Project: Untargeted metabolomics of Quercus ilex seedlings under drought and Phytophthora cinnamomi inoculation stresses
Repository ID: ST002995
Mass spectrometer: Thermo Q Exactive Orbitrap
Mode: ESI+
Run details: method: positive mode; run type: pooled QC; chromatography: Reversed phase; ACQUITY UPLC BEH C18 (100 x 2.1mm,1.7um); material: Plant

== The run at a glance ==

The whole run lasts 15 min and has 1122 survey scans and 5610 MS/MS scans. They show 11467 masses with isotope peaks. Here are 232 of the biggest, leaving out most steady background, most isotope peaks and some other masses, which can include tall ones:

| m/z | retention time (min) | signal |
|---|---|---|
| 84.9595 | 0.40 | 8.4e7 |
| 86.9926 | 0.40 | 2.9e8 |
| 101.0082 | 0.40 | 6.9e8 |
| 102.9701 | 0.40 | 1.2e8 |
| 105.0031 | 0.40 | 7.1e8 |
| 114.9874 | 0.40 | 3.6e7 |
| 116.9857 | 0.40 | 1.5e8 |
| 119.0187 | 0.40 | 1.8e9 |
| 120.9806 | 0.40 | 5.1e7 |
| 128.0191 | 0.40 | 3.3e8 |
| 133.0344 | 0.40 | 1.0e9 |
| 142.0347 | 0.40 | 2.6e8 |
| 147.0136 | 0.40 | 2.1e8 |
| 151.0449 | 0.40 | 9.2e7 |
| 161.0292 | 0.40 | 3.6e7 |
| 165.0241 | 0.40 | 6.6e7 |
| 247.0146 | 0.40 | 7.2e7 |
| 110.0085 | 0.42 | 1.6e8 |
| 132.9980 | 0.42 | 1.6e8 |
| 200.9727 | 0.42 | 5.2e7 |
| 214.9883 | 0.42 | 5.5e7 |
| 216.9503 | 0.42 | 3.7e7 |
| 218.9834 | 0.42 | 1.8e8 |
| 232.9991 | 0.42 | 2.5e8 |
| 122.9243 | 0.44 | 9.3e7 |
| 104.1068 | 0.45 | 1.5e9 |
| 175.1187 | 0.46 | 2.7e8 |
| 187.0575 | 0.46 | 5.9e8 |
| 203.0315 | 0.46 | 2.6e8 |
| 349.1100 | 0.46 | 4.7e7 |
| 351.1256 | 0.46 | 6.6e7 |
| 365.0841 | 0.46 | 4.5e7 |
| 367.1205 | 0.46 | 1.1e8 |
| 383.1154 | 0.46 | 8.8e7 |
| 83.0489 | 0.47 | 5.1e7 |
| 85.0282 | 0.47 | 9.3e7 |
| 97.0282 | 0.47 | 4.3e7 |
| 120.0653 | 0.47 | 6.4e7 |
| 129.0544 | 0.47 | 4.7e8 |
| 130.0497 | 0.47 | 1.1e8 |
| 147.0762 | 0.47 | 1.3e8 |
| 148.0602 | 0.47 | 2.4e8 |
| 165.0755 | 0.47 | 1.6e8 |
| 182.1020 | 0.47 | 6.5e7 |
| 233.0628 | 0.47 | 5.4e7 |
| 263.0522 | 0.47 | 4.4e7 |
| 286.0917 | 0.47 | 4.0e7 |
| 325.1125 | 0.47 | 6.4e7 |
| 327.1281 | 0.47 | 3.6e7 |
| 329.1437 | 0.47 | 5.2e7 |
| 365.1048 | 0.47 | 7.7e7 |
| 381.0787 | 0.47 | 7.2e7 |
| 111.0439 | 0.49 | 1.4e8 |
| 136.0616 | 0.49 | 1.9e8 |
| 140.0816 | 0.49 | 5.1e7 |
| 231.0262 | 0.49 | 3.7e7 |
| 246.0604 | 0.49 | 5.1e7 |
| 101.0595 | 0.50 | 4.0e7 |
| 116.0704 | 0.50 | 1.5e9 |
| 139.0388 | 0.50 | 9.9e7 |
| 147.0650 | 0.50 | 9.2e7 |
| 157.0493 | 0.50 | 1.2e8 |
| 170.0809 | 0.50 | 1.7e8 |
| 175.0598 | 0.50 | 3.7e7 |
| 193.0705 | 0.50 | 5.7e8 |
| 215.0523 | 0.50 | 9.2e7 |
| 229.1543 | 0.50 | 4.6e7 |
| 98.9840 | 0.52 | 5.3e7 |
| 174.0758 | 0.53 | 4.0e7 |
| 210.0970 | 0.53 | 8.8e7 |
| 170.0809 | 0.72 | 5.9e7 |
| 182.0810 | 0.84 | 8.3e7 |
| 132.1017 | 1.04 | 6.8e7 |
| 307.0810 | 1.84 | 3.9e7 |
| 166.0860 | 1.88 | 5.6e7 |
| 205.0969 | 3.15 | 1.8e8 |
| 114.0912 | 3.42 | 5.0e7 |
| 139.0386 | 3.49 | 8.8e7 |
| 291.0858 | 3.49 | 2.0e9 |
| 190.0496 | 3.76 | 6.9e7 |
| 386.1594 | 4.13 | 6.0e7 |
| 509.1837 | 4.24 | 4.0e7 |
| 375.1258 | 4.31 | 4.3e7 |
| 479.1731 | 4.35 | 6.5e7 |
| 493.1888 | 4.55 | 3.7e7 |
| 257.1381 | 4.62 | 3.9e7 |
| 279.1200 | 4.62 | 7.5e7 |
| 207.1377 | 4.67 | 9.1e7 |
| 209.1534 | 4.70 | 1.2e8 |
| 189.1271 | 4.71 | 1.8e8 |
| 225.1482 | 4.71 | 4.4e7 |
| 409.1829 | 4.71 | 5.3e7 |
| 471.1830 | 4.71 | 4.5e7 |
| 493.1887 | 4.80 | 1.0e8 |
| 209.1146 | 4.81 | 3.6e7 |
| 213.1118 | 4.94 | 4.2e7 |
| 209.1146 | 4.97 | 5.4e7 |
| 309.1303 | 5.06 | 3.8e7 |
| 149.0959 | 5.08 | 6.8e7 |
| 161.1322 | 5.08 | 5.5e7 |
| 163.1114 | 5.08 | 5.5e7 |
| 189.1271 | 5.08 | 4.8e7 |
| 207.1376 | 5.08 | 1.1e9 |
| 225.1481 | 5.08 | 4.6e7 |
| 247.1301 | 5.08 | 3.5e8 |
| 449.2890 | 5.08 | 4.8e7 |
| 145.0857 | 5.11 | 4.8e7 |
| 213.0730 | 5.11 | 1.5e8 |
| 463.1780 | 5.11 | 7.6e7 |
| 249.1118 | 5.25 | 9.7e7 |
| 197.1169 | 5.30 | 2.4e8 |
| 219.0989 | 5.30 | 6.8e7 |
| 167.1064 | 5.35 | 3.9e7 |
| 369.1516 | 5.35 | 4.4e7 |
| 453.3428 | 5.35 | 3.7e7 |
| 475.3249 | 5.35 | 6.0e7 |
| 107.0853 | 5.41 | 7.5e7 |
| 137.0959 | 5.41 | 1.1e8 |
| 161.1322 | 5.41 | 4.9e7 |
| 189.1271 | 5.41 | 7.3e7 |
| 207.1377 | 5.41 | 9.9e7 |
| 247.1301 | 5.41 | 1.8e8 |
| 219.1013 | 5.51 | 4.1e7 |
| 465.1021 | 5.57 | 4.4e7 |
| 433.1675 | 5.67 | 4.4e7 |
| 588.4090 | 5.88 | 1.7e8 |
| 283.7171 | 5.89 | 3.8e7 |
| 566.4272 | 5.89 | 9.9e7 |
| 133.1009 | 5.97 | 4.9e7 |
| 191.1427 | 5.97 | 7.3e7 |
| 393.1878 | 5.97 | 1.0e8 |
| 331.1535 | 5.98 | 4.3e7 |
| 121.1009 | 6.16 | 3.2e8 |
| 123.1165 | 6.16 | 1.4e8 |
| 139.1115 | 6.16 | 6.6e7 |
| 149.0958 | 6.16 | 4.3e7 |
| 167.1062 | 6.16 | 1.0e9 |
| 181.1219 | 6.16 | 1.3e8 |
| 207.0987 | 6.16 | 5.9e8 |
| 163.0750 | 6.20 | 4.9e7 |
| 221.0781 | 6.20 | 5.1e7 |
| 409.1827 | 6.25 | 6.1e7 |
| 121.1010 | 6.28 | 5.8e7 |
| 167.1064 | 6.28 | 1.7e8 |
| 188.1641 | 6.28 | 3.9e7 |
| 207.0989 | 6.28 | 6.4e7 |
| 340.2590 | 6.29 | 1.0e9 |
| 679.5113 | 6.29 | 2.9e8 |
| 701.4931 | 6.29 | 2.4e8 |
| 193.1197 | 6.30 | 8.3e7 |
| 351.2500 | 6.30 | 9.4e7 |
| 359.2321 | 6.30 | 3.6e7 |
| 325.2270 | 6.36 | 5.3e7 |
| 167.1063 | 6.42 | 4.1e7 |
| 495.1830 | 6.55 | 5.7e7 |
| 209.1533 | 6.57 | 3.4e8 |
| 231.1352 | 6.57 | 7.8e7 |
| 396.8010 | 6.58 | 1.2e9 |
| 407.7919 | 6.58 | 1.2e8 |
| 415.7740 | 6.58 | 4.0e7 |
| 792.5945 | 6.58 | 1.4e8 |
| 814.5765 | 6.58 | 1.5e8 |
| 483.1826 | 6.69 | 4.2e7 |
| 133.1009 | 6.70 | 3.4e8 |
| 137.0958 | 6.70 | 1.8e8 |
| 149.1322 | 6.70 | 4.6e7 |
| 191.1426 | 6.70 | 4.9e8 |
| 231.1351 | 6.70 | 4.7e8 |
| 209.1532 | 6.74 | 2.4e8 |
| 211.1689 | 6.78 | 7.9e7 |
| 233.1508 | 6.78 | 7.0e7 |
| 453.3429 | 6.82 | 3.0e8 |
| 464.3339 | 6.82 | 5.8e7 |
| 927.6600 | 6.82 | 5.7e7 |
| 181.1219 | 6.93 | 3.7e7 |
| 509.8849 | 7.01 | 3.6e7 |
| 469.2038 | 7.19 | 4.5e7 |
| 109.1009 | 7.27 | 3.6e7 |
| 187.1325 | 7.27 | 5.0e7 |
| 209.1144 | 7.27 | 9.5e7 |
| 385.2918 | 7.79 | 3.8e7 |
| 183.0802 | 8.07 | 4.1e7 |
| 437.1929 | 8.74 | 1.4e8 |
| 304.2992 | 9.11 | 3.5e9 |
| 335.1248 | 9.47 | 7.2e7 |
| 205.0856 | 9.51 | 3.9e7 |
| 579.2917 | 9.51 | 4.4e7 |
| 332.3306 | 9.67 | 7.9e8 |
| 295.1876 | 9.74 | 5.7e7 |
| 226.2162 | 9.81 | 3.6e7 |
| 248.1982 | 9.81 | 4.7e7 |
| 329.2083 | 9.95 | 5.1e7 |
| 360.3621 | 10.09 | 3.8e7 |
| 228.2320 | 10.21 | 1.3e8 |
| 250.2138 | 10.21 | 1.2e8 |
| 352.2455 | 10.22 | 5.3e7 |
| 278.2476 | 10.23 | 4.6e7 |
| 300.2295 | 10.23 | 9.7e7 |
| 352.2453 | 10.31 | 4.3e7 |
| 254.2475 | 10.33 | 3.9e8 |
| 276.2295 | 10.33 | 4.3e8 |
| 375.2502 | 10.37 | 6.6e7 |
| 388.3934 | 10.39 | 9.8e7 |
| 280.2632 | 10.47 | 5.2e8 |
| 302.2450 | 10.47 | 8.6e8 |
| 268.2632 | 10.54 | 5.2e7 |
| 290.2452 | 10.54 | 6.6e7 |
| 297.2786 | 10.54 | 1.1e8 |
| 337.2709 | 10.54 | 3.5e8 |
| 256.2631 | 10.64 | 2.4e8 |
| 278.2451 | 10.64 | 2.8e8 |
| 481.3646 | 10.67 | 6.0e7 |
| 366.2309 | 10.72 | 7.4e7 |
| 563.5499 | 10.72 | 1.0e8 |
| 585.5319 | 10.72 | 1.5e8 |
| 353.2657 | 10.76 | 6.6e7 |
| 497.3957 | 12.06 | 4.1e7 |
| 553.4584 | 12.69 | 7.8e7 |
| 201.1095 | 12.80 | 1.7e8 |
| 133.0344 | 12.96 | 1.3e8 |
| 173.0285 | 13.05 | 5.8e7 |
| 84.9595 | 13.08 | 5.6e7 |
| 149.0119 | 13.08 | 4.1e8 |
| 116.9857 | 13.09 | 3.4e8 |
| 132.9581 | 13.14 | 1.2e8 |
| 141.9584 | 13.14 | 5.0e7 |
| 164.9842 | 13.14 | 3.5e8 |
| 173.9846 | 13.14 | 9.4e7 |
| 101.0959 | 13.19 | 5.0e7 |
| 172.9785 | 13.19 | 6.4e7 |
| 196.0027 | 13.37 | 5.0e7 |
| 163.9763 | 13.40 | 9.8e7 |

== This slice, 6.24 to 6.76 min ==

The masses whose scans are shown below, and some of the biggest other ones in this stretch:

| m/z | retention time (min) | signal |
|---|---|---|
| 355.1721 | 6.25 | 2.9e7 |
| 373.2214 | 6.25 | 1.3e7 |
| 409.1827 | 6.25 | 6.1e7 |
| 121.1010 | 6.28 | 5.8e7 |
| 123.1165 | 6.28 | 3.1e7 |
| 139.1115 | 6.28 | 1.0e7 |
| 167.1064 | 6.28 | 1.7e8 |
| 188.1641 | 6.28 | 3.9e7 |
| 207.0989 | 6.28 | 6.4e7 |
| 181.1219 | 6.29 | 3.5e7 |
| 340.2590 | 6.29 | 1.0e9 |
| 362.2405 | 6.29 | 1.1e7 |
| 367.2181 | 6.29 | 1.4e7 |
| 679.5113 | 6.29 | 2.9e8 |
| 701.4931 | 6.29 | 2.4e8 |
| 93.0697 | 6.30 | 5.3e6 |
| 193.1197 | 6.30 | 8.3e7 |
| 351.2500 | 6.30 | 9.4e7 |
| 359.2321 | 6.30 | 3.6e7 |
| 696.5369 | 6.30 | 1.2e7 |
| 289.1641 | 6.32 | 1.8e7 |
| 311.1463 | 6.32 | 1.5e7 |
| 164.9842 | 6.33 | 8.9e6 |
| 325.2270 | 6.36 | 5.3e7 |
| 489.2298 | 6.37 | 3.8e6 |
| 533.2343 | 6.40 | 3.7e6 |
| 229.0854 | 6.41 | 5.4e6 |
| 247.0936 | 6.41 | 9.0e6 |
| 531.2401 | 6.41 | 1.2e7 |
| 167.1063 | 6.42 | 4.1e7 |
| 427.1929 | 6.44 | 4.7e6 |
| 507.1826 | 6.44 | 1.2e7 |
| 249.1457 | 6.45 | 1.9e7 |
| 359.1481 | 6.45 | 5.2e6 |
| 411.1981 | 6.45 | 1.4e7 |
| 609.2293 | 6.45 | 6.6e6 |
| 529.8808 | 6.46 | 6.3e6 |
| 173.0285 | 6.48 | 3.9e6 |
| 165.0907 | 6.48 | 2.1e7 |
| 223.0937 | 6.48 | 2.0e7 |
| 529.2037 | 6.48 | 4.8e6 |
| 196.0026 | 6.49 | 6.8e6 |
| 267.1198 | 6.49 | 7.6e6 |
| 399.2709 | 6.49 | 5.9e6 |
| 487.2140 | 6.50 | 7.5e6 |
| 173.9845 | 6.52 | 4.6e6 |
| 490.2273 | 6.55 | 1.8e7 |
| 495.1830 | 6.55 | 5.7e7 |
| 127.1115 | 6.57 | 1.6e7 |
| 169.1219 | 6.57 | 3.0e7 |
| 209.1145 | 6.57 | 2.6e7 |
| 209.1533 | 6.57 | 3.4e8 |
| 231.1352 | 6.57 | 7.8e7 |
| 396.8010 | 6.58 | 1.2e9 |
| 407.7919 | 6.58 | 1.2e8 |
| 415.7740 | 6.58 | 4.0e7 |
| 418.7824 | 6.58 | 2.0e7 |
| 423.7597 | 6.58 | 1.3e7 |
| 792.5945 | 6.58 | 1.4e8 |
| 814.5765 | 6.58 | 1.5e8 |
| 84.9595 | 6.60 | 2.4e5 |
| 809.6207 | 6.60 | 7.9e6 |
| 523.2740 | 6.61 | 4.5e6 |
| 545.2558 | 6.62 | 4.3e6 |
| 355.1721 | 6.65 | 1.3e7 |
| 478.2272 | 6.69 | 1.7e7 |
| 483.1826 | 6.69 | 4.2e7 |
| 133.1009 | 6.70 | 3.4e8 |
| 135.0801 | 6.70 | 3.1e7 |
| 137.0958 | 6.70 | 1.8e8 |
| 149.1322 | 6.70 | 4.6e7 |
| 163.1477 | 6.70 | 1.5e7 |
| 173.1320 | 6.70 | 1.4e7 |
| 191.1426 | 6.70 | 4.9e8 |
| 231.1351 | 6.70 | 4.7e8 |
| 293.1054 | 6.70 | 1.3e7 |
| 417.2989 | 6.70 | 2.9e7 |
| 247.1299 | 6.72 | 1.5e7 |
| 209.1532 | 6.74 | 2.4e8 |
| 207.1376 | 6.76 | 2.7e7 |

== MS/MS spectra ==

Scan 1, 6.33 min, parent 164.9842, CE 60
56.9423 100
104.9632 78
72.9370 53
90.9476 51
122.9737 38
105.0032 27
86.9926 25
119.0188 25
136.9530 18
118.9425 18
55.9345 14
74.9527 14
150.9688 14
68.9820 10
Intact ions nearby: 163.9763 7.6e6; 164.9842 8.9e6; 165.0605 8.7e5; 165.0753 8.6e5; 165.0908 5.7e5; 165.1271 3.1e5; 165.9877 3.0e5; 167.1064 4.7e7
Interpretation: Reads as inorganic or metal-containing ion.

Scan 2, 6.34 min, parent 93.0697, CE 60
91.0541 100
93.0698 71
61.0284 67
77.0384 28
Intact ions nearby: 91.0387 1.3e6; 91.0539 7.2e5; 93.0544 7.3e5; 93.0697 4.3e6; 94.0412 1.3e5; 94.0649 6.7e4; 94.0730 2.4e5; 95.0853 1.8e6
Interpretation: Ion formula probably C7H9+.

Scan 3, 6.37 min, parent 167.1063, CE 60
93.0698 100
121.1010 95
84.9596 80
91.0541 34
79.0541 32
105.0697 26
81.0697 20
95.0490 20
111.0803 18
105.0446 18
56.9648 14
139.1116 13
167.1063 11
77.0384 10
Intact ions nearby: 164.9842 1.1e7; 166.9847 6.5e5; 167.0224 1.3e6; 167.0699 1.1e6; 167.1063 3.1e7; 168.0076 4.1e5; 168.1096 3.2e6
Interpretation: Ion C10H15O2+, likely [M+H]+ of C10H14O2; structure open.
Peaks: 77.0384 C6H5+; 79.0541 C6H7+; 81.0697 C6H9+; 91.0541 C7H7+; 93.0698 C7H9+; 95.0490 C6H7O+; 105.0697 C8H9+; 111.0803 C7H11O+; 121.1010 C9H13+; 139.1116 C9H15O+; 167.1063 C10H15O2+ precursor

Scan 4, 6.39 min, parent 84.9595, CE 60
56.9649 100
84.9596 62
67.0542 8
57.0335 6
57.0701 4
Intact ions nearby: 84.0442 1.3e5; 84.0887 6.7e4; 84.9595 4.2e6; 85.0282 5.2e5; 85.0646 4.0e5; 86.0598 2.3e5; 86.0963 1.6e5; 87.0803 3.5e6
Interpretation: Reads as inorganic or metal-containing ion.

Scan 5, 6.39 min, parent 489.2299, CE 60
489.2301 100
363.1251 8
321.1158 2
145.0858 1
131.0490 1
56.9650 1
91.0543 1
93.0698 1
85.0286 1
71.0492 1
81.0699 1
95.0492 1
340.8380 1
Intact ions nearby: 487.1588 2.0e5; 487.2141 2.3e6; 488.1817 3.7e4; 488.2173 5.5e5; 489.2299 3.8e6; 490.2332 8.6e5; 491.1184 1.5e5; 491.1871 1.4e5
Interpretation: Ion formula probably C21H38NaO11+. This ion alone may not settle the call.
Peaks: 71.0492 C4H7O+; 81.0699 C6H9+; 85.0286 C4H5O2+; 91.0543 C7H7+; 93.0698 C7H9+; 95.0492 C6H7O+; 131.0490 C9H7O+; 145.0858 C7H13O3+; 321.1158 C11H22NaO9+; 363.1251 C13H24NaO10+; 489.2301 C21H38NaO11+ precursor

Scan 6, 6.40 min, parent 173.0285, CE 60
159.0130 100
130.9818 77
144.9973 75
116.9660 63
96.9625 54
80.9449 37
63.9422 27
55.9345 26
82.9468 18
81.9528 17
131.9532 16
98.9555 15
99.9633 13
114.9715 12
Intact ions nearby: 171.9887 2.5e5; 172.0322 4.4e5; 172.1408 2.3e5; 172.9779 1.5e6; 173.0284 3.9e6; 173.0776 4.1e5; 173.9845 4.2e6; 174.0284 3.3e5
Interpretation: Reads as inorganic or metal-containing ion.

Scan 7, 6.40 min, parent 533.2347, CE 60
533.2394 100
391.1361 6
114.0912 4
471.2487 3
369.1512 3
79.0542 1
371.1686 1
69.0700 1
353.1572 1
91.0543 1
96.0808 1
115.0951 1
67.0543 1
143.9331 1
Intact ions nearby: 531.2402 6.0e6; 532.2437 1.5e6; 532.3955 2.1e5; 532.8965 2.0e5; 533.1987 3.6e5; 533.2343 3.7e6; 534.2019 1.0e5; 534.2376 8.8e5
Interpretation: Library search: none. Formula: undetermined. By mass alone: 114.0912 C6H12NO+, 96.0808 C6H10N+, 91.0543 C7H7+, 79.0542 C6H7+, 69.0700 C5H9+, 67.0543 C5H7+.

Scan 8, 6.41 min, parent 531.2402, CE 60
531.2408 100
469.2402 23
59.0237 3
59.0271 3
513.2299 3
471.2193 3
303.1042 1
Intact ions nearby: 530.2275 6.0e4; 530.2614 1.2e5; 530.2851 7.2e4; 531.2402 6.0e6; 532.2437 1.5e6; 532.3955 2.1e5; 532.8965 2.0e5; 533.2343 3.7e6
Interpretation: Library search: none. Formula: undetermined. Neutral losses: H2O to 513.2299, C2H4O2 to 471.2193.

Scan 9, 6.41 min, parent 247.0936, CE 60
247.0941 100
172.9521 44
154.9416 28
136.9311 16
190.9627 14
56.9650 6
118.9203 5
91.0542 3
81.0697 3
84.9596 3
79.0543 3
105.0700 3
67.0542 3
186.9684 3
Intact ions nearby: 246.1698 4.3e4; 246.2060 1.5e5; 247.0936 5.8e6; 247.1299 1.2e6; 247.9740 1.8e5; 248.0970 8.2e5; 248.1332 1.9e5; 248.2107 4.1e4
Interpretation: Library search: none. Formula: undetermined. By mass alone: 105.0700 C8H9+, 91.0542 C7H7+, 81.0697 C6H9+, 79.0543 C6H7+, 67.0542 C5H7+.

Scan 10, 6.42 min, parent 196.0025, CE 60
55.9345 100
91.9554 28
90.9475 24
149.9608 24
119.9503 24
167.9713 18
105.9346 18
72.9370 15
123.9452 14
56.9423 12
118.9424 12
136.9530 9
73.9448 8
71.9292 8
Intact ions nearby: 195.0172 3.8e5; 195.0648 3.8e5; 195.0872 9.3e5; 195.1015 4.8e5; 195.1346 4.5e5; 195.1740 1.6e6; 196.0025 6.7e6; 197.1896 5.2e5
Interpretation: Reads as inorganic or metal-containing ion.

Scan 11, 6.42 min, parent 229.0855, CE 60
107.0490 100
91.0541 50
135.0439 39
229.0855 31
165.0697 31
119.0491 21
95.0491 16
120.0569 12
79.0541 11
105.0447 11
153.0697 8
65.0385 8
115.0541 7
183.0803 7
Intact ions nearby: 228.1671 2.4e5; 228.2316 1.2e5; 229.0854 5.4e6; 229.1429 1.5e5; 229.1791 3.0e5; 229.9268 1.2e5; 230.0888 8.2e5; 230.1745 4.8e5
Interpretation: [M+H]+ of C14H12O3, probably O=C1C=C(C=Cc2ccc(O)cc2)C=C(O)C1. Likely class: Stilbenes.
Peaks: 65.0385 C5H5+; 79.0541 C6H7+; 91.0541 C7H7+ benzyl/tropylium; 95.0491 C6H7O+ (*c1ccc(O)cc1); 107.0490 C7H7O+; 115.0541 C9H7+; 119.0491 C8H7O+ (*C=Cc1ccc(O)cc1); 120.0569 C8H8O+•; 135.0439 C8H7O2+ (*C=CC1=CC(=O)CC(O)=C1); 153.0697 C12H9+; 165.0697 C13H9+; 183.0803 C13H11O+; 229.0855 C14H13O3+ precursor
Possible structures for C14H12O3 [M+H]+ (probability): O=C1C=C(C=Cc2ccc(O)cc2)C=C(O)C1 (72%); not listed (28%)

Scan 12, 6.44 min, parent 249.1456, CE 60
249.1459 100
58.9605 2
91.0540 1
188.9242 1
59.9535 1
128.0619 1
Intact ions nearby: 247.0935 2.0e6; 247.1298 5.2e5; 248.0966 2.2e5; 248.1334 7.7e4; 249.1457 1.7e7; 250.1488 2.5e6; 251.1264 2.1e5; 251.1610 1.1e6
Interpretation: The ion is C13H22NaO3+. This ion alone may not settle the call.

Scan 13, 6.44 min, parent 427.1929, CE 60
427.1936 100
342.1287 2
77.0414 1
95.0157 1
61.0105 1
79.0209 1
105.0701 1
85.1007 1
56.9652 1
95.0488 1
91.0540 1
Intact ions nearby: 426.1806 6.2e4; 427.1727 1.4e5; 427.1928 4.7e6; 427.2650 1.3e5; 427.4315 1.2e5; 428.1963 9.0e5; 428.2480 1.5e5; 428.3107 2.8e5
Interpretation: Ion formula probably C19H32NaO9+. This ion alone may not settle the call.
Peaks: 85.1007 C6H13+; 91.0540 C7H7+; 95.0488 C6H7O+; 105.0701 C8H9+; 427.1936 C19H32NaO9+ precursor

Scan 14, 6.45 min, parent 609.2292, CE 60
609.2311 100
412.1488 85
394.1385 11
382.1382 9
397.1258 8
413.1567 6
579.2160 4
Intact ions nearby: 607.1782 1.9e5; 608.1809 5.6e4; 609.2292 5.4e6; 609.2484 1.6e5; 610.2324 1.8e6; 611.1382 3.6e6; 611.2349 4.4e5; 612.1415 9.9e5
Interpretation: [M+Na]+ of C31H38O11; best candidate, uncertain: COc1cc(C(O)C(CO)Oc2c(OC)cc(C3Oc4c(OC)cc(CCCO)cc4C3CO)cc2OC)ccc1O.
Peaks: 382.1382 C20H23NaO6+•; 394.1385 C21H23NaO6+•; 397.1258 C20H22NaO7+; 412.1488 C21H25NaO7+•; 413.1567 C21H26NaO7+; 609.2311 C31H38NaO11+ precursor
Possible structures for C31H38O11 [M+Na]+ (probability): COc1cc(C(O)C(CO)Oc2c(OC)cc(C3Oc4c(OC)cc(CCCO)cc4C3CO)cc2OC)ccc1O (57%); COc1cc(CC2COC(c3cc(OC)c(OC(CO)C(O)c4ccc(O)c(OC)c4)c(OC)c3)C2CO)ccc1O (9%); COc1ccc(C(O)C(CO)Oc2c(OC)cc(C3Oc4c(OC)cc(CCCO)cc4C3CO)cc2OC)cc1O (6%); COc1cc(C(O)C(CO)Oc2c(OC)cc(C3OC(CO)c4cc(CCCO)cc(OC)c43)cc2OC)ccc1O (5%); not listed (23%)

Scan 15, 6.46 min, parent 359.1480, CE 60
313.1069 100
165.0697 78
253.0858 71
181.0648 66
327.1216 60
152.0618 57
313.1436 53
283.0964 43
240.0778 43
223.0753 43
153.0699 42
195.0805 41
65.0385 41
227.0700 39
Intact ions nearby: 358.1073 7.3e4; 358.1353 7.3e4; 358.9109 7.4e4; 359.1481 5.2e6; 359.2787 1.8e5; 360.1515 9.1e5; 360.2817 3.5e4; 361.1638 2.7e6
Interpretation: [M+H]+ of C20H22O6; a weak lead is COc1cc(-c2cc3cc(CCCO)cc(OC)c3o2)cc(OC)c1O or something close to it.
Peaks: 65.0385 C5H5+; 152.0618 C12H8+•; 153.0699 C12H9+; 165.0697 C13H9+; 181.0648 C13H9O+; 195.0805 C14H11O+; 223.0753 C15H11O2+; 227.0700 C14H11O3+; 240.0778 C15H12O3+•; 253.0858 C16H13O3+; 283.0964 C17H15O4+; 313.1069 C18H17O5+; 313.1436 C19H21O4+; 327.1216 C19H19O5+
Possible structures for C20H22O6 [M+H]+ (probability): COc1cc(-c2cc3cc(CCCO)cc(OC)c3o2)cc(OC)c1O (41%); not listed (59%)

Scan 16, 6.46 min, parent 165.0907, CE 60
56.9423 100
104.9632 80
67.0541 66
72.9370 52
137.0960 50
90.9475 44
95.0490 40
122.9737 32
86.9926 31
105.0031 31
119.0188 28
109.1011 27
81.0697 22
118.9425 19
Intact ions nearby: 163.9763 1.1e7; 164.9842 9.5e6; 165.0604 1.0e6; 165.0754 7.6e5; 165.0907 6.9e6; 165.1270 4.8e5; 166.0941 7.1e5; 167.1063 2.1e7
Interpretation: The ion is C10H13O2+. Much of the strong signal is not assigned to this ion. The spectrum may be mixed.

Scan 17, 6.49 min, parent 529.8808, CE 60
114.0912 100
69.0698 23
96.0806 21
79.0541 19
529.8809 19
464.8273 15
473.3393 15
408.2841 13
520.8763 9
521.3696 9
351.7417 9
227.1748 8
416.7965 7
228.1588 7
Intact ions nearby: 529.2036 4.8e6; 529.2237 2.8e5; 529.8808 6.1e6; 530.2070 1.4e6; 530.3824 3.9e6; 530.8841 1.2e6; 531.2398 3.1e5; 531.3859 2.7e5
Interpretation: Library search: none. Formula: undetermined. By mass alone: 114.0912 C6H12NO+, 96.0806 C6H10N+, 79.0541 C6H7+, 69.0698 C5H9+.

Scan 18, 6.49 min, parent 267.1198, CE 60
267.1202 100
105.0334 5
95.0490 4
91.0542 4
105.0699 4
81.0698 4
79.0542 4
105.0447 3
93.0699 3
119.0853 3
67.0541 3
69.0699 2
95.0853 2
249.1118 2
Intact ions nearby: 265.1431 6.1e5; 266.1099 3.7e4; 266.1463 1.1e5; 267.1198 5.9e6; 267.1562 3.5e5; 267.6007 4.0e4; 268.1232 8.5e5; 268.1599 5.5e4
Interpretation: Ion formula probably C12H20NaO5+. The call may need more than this one scan.
Peaks: 67.0541 C5H7+; 69.0699 C5H9+; 79.0542 C6H7+; 81.0698 C6H9+; 91.0542 C7H7+; 93.0699 C7H9+; 95.0490 C6H7O+; 95.0853 C7H11+; 105.0334 C7H5O+; 105.0699 C8H9+; 119.0853 C9H11+; 267.1202 C12H20NaO5+ precursor

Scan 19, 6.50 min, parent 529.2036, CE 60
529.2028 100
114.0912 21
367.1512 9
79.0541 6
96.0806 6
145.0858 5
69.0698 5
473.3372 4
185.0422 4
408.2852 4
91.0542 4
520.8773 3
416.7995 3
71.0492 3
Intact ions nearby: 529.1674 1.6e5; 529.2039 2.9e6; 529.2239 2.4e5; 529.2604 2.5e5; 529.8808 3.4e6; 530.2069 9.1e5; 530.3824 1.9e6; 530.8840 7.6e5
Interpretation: Ion C26H34NaO10+, likely [M+Na]+ of C26H34O10; structure open.

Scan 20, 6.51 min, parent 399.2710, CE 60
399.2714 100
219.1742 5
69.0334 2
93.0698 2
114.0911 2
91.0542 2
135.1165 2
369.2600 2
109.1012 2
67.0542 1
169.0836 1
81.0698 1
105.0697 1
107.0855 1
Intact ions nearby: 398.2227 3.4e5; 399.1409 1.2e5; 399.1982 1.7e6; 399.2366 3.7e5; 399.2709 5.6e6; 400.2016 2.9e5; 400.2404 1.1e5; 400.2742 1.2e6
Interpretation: Ion formula probably C20H40NaO6+. This scan alone may not settle the call.
Peaks: 67.0542 C5H7+; 69.0334 C4H5O+; 81.0698 C6H9+; 91.0542 C7H7+; 93.0698 C7H9+; 105.0697 C8H9+; 107.0855 C8H11+; 109.1012 C8H13+; 135.1165 C10H15+; 169.0836 C7H14NaO3+; 219.1742 C15H23O+; 369.2600 C19H38NaO5+; 399.2714 C20H40NaO6+ precursor

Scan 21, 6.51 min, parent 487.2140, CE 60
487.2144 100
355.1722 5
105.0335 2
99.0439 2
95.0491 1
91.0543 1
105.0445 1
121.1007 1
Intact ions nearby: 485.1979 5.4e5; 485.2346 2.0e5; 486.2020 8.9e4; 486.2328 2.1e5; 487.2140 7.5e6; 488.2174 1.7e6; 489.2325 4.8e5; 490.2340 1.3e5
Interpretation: Ion C21H36NaO11+, likely [M+Na]+ of C21H36O11; structure open.
Peaks: 91.0543 C7H7+; 95.0491 C6H7O+; 99.0439 C5H7O2+; 105.0335 C7H5O+; 121.1007 C9H13+; 355.1722 C16H28NaO7+; 487.2144 C21H36NaO11+ precursor

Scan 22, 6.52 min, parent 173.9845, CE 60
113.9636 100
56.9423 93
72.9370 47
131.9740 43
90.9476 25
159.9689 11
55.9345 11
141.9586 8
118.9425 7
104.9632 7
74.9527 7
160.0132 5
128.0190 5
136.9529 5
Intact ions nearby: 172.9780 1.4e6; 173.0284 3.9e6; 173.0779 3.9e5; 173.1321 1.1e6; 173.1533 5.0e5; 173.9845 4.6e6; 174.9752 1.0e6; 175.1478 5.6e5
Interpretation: Reads as inorganic or metal-containing ion.

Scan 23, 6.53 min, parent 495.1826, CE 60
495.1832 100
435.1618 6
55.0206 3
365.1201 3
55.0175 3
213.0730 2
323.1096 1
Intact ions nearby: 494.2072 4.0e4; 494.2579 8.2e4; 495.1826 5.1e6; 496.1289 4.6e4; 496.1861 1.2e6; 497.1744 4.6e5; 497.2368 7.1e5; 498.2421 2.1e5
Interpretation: Ion C22H32NaO11+, likely [M+Na]+ of C22H32O11; structure open.
Peaks: 55.0175 C3H3O+; 213.0730 C8H14NaO5+; 323.1096 C14H20NaO7+; 365.1201 C16H22NaO8+; 435.1618 C20H28NaO9+; 495.1832 C22H32NaO11+ precursor

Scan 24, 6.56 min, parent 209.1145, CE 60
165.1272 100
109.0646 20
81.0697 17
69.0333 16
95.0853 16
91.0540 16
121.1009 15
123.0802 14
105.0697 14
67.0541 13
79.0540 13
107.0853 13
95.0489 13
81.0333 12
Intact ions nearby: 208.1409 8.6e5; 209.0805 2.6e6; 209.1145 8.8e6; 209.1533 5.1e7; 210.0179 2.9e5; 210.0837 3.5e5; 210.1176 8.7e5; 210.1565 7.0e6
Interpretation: Ion formula probably C10H18NaO3+. The call may need more than this one scan. The spectrum may be mixed.
Peaks: 67.0541 C5H7+; 69.0333 C4H5O+; 79.0540 C6H7+; 81.0333 C5H5O+; 81.0697 C6H9+; 91.0540 C7H7+; 95.0489 C6H7O+; 95.0853 C7H11+; 105.0697 C8H9+; 107.0853 C8H11+; 109.0646 C7H9O+; 121.1009 C9H13+; 123.0802 C8H11O+
Possible structures for C10H18O3 [M+Na]+ (probability): Epomediol, CC1(C)OC2(C)C(O)CC1CC2O (11%); not listed (89%)

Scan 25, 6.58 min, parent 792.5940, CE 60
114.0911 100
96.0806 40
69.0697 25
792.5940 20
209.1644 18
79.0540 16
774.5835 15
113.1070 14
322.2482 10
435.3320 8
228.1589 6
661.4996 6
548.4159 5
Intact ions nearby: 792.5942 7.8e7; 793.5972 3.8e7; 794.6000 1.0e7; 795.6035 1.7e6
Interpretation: Ion formula probably C42H78N7O7+.
Peaks: 69.0697 C5H9+; 79.0540 C6H7+; 96.0806 C6H10N+; 113.1070 C6H13N2+; 114.0911 C6H12NO+; 209.1644 C12H21N2O+; 228.1589 C12H22NO3+; 322.2482 C18H32N3O2+; 548.4159 C30H54N5O4+; 661.4996 C36H65N6O5+; 774.5835 C42H76N7O6+; 792.5940 C42H78N7O7+ precursor
Possible structures for C42H77N7O7 [M+H]+ (probability): O=C1CCCCCNC(=O)CCCCCNC(=O)CCCCCNC(=O)CCCCCNC(=O)CCCCCNC(=O)CCCCCNC(=O)CCCCCN1 (38%); not listed (62%)

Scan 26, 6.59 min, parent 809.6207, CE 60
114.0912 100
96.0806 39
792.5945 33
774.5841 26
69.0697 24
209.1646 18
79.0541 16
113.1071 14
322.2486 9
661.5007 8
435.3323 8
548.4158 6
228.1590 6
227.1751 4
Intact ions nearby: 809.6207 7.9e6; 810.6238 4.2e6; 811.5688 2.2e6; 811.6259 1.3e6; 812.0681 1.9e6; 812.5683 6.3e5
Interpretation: Appears at about the same time as scan 25, and together they fit one molecule, C42H77N7O7, as [M+H]+ there and [M+NH4]+ here. That would make the ion C42H81N8O7+.
Peaks: 69.0697 C5H9+; 79.0541 C6H7+; 96.0806 C6H10N+; 113.1071 C6H13N2+; 114.0912 C6H12NO+; 209.1646 C12H21N2O+; 227.1751 C12H23N2O2+; 228.1590 C12H22NO3+; 322.2486 C18H32N3O2+; 548.4158 C30H54N5O4+; 661.5007 C36H65N6O5+; 774.5841 C42H76N7O6+; 792.5945 C42H78N7O7+
Possible structures for C42H77N7O7 [M+NH4]+ (probability): O=C1CCCCCNC(=O)CCCCCNC(=O)CCCCCNC(=O)CCCCCNC(=O)CCCCCNC(=O)CCCCCNC(=O)CCCCCN1 (23%); not listed (77%)

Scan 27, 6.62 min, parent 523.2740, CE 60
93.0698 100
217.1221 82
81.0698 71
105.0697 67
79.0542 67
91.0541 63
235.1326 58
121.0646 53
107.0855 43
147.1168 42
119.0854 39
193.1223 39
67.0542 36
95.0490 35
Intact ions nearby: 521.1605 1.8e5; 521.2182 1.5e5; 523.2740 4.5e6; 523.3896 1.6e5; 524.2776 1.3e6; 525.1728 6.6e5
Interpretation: Ion formula probably C24H43O12+.
Peaks: 67.0542 C5H7+; 79.0542 C6H7+; 81.0698 C6H9+; 91.0541 C7H7+; 93.0698 C7H9+; 95.0490 C6H7O+; 105.0697 C8H9+; 107.0855 C8H11+; 119.0854 C9H11+; 121.0646 C8H9O+; 147.1168 C11H15+; 193.1223 C12H17O2+; 217.1221 C14H17O2+; 235.1326 C14H19O3+

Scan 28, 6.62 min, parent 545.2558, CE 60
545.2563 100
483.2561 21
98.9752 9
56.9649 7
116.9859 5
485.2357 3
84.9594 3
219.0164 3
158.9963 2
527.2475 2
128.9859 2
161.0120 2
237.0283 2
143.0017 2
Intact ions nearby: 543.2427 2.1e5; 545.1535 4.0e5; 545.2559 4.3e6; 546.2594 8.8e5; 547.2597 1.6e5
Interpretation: Ion formula probably C24H42NaO12+. This scan alone may not settle the call.

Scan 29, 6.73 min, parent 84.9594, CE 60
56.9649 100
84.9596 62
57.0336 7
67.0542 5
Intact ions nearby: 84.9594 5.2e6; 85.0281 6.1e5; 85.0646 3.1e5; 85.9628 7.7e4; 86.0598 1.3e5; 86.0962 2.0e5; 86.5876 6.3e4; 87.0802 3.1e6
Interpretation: Reads as inorganic or metal-containing ion.

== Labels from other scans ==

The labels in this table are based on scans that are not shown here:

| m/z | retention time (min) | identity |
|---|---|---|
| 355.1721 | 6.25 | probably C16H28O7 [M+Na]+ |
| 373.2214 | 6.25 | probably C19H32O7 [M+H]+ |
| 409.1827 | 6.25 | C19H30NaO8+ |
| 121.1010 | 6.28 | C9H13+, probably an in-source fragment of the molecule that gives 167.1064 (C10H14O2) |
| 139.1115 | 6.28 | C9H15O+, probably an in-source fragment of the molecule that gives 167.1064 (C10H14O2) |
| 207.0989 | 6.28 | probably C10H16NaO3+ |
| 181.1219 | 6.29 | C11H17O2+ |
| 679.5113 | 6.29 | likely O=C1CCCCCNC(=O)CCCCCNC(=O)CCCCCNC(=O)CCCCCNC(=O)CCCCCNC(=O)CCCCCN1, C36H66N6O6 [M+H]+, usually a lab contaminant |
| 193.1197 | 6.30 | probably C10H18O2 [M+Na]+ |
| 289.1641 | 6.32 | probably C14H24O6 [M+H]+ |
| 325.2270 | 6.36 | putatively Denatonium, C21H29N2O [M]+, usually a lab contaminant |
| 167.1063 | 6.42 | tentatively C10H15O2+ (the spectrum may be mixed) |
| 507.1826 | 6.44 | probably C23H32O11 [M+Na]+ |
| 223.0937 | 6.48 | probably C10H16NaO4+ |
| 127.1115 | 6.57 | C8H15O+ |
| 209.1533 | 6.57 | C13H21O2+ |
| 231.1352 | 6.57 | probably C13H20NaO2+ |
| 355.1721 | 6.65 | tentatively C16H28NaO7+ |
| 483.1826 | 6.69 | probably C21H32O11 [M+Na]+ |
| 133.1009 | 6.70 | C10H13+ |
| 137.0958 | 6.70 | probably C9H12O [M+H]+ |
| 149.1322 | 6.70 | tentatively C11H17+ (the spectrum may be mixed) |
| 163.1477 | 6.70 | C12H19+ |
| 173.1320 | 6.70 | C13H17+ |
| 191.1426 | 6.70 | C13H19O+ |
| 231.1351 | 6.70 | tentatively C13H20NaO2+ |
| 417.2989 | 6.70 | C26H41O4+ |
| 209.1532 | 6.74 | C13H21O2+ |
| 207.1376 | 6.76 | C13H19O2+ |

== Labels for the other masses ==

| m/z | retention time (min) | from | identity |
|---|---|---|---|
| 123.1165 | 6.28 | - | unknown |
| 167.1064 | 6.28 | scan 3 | probably C10H14O2 [M+H]+ |
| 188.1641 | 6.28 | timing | probably [M+NH4]+ of the molecule that gives 193.1197 (C10H18O2) |
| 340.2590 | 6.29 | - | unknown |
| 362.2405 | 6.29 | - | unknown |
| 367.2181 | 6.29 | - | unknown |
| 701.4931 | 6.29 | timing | probably [M+Na]+ of the molecule that gives 679.5113 (C36H66N6O6), usually a lab contaminant |
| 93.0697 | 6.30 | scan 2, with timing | C7H9+, probably an in-source fragment of the molecule that gives 167.1064 (C10H14O2) |
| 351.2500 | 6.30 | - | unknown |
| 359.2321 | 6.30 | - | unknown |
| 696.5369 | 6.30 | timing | probably [M+NH4]+ of the molecule that gives 679.5113 (C36H66N6O6), usually a lab contaminant |
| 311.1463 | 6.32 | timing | probably [M+Na]+ of the molecule that gives 289.1641 (C14H24O6) |
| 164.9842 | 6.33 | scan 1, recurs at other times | probably an inorganic or metal-containing ion (perhaps background, or a peak's tail) |
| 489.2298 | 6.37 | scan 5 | tentatively C21H38NaO11+ |
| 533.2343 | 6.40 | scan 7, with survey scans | probably an isotope peak of 531.2401 |
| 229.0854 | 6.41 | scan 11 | likely O=C1C=C(C=Cc2ccc(O)cc2)C=C(O)C1, C14H12O3 [M+H]+ |
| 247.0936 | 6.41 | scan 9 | unknown |
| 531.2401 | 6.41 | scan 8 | unknown |
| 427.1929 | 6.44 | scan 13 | tentatively C19H32NaO9+ |
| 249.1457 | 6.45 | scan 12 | probably C13H22NaO3+ |
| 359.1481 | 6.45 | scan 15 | tentatively COc1cc(-c2cc3cc(CCCO)cc(OC)c3o2)cc(OC)c1O or an isomer, C20H22O6 [M+H]+ |
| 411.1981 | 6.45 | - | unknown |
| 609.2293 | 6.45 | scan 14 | tentatively COc1cc(C(O)C(CO)Oc2c(OC)cc(C3Oc4c(OC)cc(CCCO)cc4C3CO)cc2OC)ccc1O, C31H38O11 [M+Na]+ |
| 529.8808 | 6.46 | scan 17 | unknown |
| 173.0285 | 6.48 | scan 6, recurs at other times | probably an inorganic or metal-containing ion (perhaps background, or a peak's tail) |
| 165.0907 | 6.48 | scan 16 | probably C10H13O2+ (the spectrum may be mixed) |
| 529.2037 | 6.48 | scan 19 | probably C26H34O10 [M+Na]+ |
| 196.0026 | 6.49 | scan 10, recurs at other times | probably an inorganic or metal-containing ion (perhaps background, or a peak's tail) |
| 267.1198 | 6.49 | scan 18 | tentatively C12H20NaO5+ |
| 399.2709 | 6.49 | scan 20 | tentatively C20H40NaO6+ |
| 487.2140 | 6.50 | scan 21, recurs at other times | probably C21H36O11 [M+Na]+ (perhaps background, or a peak's tail) |
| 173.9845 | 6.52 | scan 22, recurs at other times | probably an inorganic or metal-containing ion (perhaps background, or a peak's tail) |
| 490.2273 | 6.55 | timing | probably [M+NH4]+ of the molecule that gives 495.1830 (C22H32O11) |
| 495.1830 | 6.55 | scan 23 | probably C22H32O11 [M+Na]+ |
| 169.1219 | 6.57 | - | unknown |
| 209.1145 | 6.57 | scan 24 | tentatively C10H18NaO3+ (the spectrum may be mixed) |
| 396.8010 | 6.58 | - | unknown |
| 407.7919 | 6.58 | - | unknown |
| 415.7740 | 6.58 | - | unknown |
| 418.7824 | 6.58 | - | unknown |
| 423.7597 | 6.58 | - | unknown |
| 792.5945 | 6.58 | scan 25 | tentatively C42H78N7O7+, which with 814.5765 and 809.6207 fits [M+H]+ of C42H77N7O7 |
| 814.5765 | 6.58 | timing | probably [M+Na]+ of the molecule that gives 792.5945 (tentatively C42H77N7O7) |
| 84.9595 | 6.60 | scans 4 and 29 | probably an inorganic or metal-containing ion |
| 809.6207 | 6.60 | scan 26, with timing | probably [M+NH4]+ of the molecule that gives 792.5945 (tentatively C42H77N7O7) |
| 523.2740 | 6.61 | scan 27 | tentatively C24H43O12+ |
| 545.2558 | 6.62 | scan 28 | tentatively C24H42NaO12+ |
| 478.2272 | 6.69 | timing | probably [M+NH4]+ of the molecule that gives 483.1826 (C21H32O11) |
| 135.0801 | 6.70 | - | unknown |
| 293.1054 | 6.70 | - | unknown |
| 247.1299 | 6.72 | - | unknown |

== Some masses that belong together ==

- At 6.28 min, 4 masses probably come from one molecule, C10H14O2: 167.1064 [M+H]+, 93.0697 fragment, 121.1010 fragment and 139.1115 fragment.
- At 6.29 min, 3 masses probably come from one molecule, likely O=C1CCCCCNC(=O)CCCCCNC(=O)CCCCCNC(=O)CCCCCNC(=O)CCCCCNC(=O)CCCCCN1 (C36H66N6O6), usually a lab contaminant: 679.5113 [M+H]+, 701.4931 [M+Na]+ and 696.5369 [M+NH4]+.
- At 6.30 min, 2 masses probably come from one molecule, C10H18O2: 193.1197 [M+Na]+ and 188.1641 [M+NH4]+.
- At 6.32 min, 2 masses probably come from one molecule, C14H24O6: 289.1641 [M+H]+ and 311.1463 [M+Na]+.
- At 6.55 min, 2 masses probably come from one molecule, C22H32O11: 495.1830 [M+Na]+ and 490.2273 [M+NH4]+.
- At 6.58 min, 3 masses probably come from one molecule, C42H77N7O7: 792.5945 [M+H]+, 814.5765 [M+Na]+ and 809.6207 [M+NH4]+.
- At 6.69 min, 2 masses probably come from one molecule, C21H32O11: 483.1826 [M+Na]+ and 478.2272 [M+NH4]+.